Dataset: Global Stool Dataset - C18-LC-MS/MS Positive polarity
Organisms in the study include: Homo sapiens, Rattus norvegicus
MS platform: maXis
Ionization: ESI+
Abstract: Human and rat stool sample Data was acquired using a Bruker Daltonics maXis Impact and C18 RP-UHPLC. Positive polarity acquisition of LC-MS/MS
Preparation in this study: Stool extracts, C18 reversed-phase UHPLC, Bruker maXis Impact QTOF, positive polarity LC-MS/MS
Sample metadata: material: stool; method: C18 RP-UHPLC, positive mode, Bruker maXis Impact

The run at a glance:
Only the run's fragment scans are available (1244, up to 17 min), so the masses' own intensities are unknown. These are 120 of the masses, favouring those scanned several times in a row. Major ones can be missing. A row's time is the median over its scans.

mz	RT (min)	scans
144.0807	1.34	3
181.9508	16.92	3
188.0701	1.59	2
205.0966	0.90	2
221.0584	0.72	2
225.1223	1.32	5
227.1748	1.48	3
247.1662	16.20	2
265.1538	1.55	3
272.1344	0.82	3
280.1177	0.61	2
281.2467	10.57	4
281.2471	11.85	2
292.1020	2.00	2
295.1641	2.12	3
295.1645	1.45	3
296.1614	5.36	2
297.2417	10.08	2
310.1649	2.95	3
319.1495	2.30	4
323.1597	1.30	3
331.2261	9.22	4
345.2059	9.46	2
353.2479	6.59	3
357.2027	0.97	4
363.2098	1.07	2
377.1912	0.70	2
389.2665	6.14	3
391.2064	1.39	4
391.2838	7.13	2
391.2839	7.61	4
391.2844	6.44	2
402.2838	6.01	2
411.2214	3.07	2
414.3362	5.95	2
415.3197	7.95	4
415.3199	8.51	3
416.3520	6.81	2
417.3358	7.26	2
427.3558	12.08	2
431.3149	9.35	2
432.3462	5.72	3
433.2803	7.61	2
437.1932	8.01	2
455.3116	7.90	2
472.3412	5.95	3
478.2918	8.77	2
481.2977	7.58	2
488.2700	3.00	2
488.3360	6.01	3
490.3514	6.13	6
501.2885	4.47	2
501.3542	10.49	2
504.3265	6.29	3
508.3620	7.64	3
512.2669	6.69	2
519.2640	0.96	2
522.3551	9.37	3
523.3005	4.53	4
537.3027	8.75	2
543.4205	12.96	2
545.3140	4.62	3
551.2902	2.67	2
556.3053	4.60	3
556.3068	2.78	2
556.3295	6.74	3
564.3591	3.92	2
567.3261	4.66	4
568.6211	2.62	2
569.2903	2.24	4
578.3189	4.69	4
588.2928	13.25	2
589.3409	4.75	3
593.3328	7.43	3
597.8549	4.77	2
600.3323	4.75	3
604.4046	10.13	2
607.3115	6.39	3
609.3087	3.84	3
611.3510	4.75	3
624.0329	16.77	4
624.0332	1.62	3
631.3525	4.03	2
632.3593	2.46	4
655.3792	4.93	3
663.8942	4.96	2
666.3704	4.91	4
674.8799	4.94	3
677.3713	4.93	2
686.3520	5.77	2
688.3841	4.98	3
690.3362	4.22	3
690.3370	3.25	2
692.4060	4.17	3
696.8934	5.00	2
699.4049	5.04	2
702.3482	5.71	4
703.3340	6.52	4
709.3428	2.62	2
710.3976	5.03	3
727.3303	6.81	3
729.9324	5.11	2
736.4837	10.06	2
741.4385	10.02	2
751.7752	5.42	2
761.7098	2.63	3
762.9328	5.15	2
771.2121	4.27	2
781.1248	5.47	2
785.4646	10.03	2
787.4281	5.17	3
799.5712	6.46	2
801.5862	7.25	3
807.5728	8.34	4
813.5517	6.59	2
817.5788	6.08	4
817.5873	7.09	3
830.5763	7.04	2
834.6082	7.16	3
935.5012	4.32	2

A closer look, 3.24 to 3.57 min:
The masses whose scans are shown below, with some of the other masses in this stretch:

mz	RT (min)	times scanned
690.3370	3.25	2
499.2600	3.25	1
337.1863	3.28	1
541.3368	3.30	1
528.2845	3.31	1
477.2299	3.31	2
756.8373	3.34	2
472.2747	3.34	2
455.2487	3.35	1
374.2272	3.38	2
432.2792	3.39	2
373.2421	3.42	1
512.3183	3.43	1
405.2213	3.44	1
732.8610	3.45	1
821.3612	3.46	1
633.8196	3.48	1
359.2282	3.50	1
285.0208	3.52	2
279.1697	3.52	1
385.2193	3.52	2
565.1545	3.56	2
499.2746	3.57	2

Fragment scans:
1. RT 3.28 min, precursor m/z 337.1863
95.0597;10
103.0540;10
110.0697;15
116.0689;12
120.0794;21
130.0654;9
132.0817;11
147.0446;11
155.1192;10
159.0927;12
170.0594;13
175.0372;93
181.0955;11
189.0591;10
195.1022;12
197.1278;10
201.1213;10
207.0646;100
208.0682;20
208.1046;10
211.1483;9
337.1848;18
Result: Fragment formulas: 207.0646 C11H11O4+, 195.1022 C11H15O3+, 181.0955 C9H13N2O2+, 170.0594 C11H8NO+, 147.0446 C9H7O2+, 120.0794 C8H10N+. Best ion formula, uncertain: C16H25N4O4+.

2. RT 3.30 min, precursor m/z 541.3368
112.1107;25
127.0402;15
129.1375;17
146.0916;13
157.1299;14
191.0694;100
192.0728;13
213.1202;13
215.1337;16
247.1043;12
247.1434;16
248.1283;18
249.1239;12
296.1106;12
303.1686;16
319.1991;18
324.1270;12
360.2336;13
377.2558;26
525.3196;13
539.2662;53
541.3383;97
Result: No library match. Formula: undetermined. Low-mass fragments fit 129.1375 C7H17N2+, 112.1107 C7H14N+.

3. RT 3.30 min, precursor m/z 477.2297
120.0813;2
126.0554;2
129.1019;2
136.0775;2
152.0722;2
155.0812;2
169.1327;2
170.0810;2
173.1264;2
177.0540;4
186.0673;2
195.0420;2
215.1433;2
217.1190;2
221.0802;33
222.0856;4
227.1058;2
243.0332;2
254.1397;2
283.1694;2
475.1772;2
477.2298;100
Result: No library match. Formula: undetermined. Low-mass fragments fit 126.0554 C6H8NO2+, 120.0813 C8H10N+.

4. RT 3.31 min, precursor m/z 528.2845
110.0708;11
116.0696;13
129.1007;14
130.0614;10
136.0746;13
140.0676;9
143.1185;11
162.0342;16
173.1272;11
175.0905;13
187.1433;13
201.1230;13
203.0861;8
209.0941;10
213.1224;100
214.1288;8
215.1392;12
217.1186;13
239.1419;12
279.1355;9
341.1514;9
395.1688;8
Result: C24H42N5O6S+; most likely C24H41N5O6S as [M+H]+. No structure assigned. Class: Polypeptides. This scan alone may not settle the call.
Possible structures for C24H41N5O6S [M+H]+ (probability):
CCC(C)C(NC(=O)C(CCSC)NC(=O)C(C)N)C(=O)N1CCCC1C(=O)N1CCCC1C(=O)O (in silico), p=6%
CSCCC(NC(=O)C(C)N)C(=O)NC(CC(C)C)C(=O)N1CCCC1C(=O)N1CCCC1C(=O)O (in silico), p=4%
not listed, p=90%

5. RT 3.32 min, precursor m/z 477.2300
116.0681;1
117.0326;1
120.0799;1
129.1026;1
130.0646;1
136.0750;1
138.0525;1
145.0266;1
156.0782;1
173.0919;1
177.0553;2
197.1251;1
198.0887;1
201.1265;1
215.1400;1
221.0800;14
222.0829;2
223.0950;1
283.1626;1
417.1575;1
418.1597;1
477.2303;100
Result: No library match. Formula: undetermined. Low-mass fragments fit 129.1026 C6H13N2O+, 120.0799 C8H10N+.

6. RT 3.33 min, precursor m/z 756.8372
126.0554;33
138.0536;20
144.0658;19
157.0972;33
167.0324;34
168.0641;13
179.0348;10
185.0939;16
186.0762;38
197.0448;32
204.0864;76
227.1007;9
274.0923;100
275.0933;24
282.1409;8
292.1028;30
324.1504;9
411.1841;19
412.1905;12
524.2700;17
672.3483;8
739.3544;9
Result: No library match. Formula: undetermined. Low-mass fragments fit 144.0658 C6H10NO3+, 126.0554 C6H8NO2+.

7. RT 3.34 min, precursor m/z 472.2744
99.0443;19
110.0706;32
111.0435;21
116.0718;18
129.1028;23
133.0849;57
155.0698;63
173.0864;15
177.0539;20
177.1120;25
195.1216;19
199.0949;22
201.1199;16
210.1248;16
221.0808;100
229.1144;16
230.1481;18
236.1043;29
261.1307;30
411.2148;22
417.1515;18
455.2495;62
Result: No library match. Ranked ion formulas (unconfirmed): C24H39N3NaO5+ 0.08. Mass differences fit NH3 to 455.2495. Low-mass fragments fit 129.1028 C6H13N2O+, 99.0443 C5H7O2+.

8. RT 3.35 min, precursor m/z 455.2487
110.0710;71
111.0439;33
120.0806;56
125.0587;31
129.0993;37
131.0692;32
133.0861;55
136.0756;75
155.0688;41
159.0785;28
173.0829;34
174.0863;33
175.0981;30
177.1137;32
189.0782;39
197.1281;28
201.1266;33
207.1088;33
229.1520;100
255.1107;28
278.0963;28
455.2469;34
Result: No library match. Formula: undetermined. Low-mass fragments fit 133.0861 C6H13O3+, 120.0806 C8H10N+. Often a marker: 133.0861 (polyethylene glycol unit), 120.0806 (phenylalanine immonium); isomers are possible.

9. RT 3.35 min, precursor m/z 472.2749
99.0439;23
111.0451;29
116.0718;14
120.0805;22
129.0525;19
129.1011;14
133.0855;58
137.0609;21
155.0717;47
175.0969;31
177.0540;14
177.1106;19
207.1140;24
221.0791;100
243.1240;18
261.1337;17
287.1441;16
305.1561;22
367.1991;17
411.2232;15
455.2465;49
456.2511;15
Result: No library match. Formula: undetermined. Mass differences fit NH3 to 455.2465. Low-mass fragments fit 120.0805 C8H10N+. Often a marker: 120.0805 (phenylalanine immonium); isomers are possible.

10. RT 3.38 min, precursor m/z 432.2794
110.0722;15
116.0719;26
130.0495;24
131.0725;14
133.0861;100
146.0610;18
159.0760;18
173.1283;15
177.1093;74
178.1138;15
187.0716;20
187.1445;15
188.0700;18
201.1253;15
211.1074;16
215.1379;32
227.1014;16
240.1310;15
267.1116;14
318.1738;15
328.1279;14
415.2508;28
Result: The ion is C18H42NO10+. This scan alone may not settle the call.

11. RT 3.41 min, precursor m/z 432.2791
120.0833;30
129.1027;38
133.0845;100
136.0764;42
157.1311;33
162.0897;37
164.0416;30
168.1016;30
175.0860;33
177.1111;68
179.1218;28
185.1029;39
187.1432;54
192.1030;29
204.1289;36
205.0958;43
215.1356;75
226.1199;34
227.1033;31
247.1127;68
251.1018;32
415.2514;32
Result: The ion is C18H42NO10+. This scan alone may not settle the call. Much of the strong signal is not assigned to this ion.

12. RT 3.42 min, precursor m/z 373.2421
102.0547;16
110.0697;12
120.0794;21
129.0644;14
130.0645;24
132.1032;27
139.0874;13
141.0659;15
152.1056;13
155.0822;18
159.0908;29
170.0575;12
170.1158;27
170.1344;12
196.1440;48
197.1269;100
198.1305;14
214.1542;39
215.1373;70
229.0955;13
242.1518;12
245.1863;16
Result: Assigned product ions: 215.1373 C10H19N2O3+, 214.1542 C10H20N3O2+, 197.1269 C10H17N2O2+, 196.1440 C10H18N3O+. C17H33N4O5+; most likely C17H32N4O5 as [M+H]+. No structure assigned.

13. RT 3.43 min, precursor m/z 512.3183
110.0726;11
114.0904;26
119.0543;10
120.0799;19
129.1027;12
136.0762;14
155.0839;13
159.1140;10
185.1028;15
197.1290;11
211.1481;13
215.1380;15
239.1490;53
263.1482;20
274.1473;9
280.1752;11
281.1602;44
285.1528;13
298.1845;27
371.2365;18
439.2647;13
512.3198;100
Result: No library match. Formula: undetermined. Low-mass fragments fit 136.0762 C8H10NO+, 129.1027 C6H13N2O+, 120.0799 C8H10N+. Often a marker: 136.0762 (tyrosine immonium), 120.0799 (phenylalanine immonium); isomers are possible.

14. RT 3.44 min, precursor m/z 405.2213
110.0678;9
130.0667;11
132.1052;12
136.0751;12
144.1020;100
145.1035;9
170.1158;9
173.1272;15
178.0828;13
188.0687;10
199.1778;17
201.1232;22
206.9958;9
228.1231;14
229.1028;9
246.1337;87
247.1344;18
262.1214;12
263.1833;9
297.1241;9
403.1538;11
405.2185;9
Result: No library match. Formula: undetermined. Low-mass fragments fit 144.1020 C7H14NO2+.

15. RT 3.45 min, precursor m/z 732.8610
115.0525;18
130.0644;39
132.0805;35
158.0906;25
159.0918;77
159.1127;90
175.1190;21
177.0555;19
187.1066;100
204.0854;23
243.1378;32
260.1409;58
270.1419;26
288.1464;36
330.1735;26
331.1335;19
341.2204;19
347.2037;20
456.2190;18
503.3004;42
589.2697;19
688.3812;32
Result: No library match. Formula: undetermined. Low-mass fragments fit 132.0805 C9H10N+, 130.0644 C9H8N+. Often a marker: 130.0644 (indole methylene); isomers are possible.

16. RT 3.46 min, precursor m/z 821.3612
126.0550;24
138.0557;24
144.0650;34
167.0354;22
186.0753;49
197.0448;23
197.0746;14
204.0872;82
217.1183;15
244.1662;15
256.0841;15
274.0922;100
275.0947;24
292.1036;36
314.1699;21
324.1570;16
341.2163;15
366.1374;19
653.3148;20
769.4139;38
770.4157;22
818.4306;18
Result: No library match. Formula: undetermined. Low-mass fragments fit 144.0650 C6H10NO3+, 138.0557 C7H8NO2+, 126.0550 C6H8NO2+.

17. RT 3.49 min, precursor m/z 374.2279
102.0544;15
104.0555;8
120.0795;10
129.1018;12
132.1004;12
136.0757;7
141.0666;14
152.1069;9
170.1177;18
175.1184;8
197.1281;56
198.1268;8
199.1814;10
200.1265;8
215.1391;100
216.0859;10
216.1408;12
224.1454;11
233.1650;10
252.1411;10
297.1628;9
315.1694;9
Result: Fragments: 215.1391 C10H19N2O3+, 197.1281 C10H17N2O2+, 170.1177 C9H16NO2+, 132.1004 C6H14NO2+, 129.1018 C6H13N2O+, 102.0544 C4H8NO2+. Best ion formula, uncertain: C17H32N3O6+.
Possible structures for C17H31N3O6 [M+H]+ (probability):
Glu-Leu-Leu, CC(C)CC(NC(=O)C(CC(C)C)NC(=O)C(N)CCC(=O)O)C(=O)O, p=10%
Glu-Leu-Ile, CCC(C)C(NC(=O)C(CC(C)C)NC(=O)C(N)CCC(=O)O)C(=O)O, p=7%
CC(C)CC(NC(=O)C(CC(C)C)NC(=O)CCC(N)C(=O)O)C(=O)O, p=7%
Glu-Ile-Leu, CCC(C)C(NC(=O)C(N)CCC(=O)O)C(=O)NC(CC(C)C)C(=O)O, p=6%
not listed, p=70%

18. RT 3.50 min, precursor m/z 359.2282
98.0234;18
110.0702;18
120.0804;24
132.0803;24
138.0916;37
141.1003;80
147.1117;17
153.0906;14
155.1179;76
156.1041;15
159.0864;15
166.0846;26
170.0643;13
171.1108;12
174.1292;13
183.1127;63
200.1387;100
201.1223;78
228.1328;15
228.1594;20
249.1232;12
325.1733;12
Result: Fragment formulas: 201.1223 C9H17N2O3+, 200.1387 C9H18N3O2+. Tentatively Asn-Ile-Leu, CCC(C)C(NC(=O)C(N)CC(N)=O)C(=O)NC(CC(C)C)C(=O)O or a related isomer (C16H30N4O5, [M+H]+).

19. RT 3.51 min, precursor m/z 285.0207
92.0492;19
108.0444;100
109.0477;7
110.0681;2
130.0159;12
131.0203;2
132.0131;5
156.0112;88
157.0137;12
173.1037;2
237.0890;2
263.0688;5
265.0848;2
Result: [M+H]+ of C10H9ClN4O2S, probably Sulfachloropyridazine, Nc1ccc(S(=O)(=O)Nc2ccc(Cl)nn2)cc1. Class: Benzene and substituted derivatives.
Possible structures for C10H9ClN4O2S [M+H]+ (probability):
Sulfachloropyridazine, Nc1ccc(S(=O)(=O)Nc2ccc(Cl)nn2)cc1, p=88%
Sulfaclozine, Nc1ccc(S(=O)(=O)Nc2cncc(Cl)n2)cc1, p=4%
not listed, p=8%

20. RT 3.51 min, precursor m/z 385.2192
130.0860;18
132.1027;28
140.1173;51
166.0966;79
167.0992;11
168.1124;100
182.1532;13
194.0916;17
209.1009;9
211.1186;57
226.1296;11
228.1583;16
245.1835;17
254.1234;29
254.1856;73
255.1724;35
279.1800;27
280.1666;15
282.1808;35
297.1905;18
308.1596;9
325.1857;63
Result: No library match. Formula: undetermined.

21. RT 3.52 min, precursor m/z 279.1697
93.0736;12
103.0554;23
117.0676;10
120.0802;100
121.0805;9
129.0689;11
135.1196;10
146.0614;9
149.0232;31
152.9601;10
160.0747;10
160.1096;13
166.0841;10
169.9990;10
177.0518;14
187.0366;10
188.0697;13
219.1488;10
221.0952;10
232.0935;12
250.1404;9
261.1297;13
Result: Fragment formulas: 149.0232 C8H5O3+, 129.0689 C10H9+, 120.0802 C8H10N+. C15H23N2O3+; most likely C15H22N2O3 as [M+H]+. No structure assigned. Class: Carboxylic acids and derivatives.

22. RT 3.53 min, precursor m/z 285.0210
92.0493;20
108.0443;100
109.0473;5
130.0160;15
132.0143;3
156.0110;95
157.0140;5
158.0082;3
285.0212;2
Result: Assigned ions: 156.0110 C6H6NO2S+, 108.0443 C6H6NO+. C10H9ClN4O2S, seen as [M+H]+; assigned to Sulfachloropyridazine, Nc1ccc(S(=O)(=O)Nc2ccc(Cl)nn2)cc1. Class: Benzene and substituted derivatives.
Possible structures for C10H9ClN4O2S [M+H]+ (probability):
Sulfachloropyridazine, Nc1ccc(S(=O)(=O)Nc2ccc(Cl)nn2)cc1, p=90%
Sulfaclozine, Nc1ccc(S(=O)(=O)Nc2cncc(Cl)n2)cc1, p=4%
not listed, p=6%

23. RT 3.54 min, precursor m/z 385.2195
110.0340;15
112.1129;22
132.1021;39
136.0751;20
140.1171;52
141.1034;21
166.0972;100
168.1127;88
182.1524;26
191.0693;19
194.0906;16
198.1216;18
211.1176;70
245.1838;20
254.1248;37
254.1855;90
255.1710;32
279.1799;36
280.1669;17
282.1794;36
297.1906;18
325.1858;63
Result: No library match. Formula: undetermined. Low-mass fragments fit 132.1021 C6H14NO2+, 112.1129 C7H14N+, 110.0340 C4H4N3O+.

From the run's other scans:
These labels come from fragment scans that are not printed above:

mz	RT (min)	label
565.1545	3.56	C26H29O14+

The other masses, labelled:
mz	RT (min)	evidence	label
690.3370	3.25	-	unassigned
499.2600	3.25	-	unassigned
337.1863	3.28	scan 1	tentatively C16H25N4O4+
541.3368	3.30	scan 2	unassigned
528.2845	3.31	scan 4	probably C24H41N5O6S [M+H]+
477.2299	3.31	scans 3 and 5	unassigned
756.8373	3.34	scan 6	unassigned
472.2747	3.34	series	likely a PEG-type polymer or detergent, in a series with steps of C2H4O
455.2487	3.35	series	likely a PEG-type polymer or detergent, in a series with steps of C2H4O
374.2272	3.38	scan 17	tentatively C17H32N3O6+
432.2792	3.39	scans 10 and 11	probably C18H42NO10+, in a PEG-type series, so probably a contaminant
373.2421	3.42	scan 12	probably C17H32N4O5 [M+H]+
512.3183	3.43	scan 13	unassigned
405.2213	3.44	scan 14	unassigned
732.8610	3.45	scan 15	unassigned
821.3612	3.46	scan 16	unassigned
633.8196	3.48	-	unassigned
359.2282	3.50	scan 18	tentatively Asn-Ile-Leu or an isomer, C16H30N4O5 [M+H]+
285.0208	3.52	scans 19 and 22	likely Sulfachloropyridazine, C10H9ClN4O2S [M+H]+, often an added standard
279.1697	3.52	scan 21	probably C15H22N2O3 [M+H]+
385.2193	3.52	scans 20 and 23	unassigned
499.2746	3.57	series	likely a PEG-type polymer or detergent, in a series with steps of C2H4O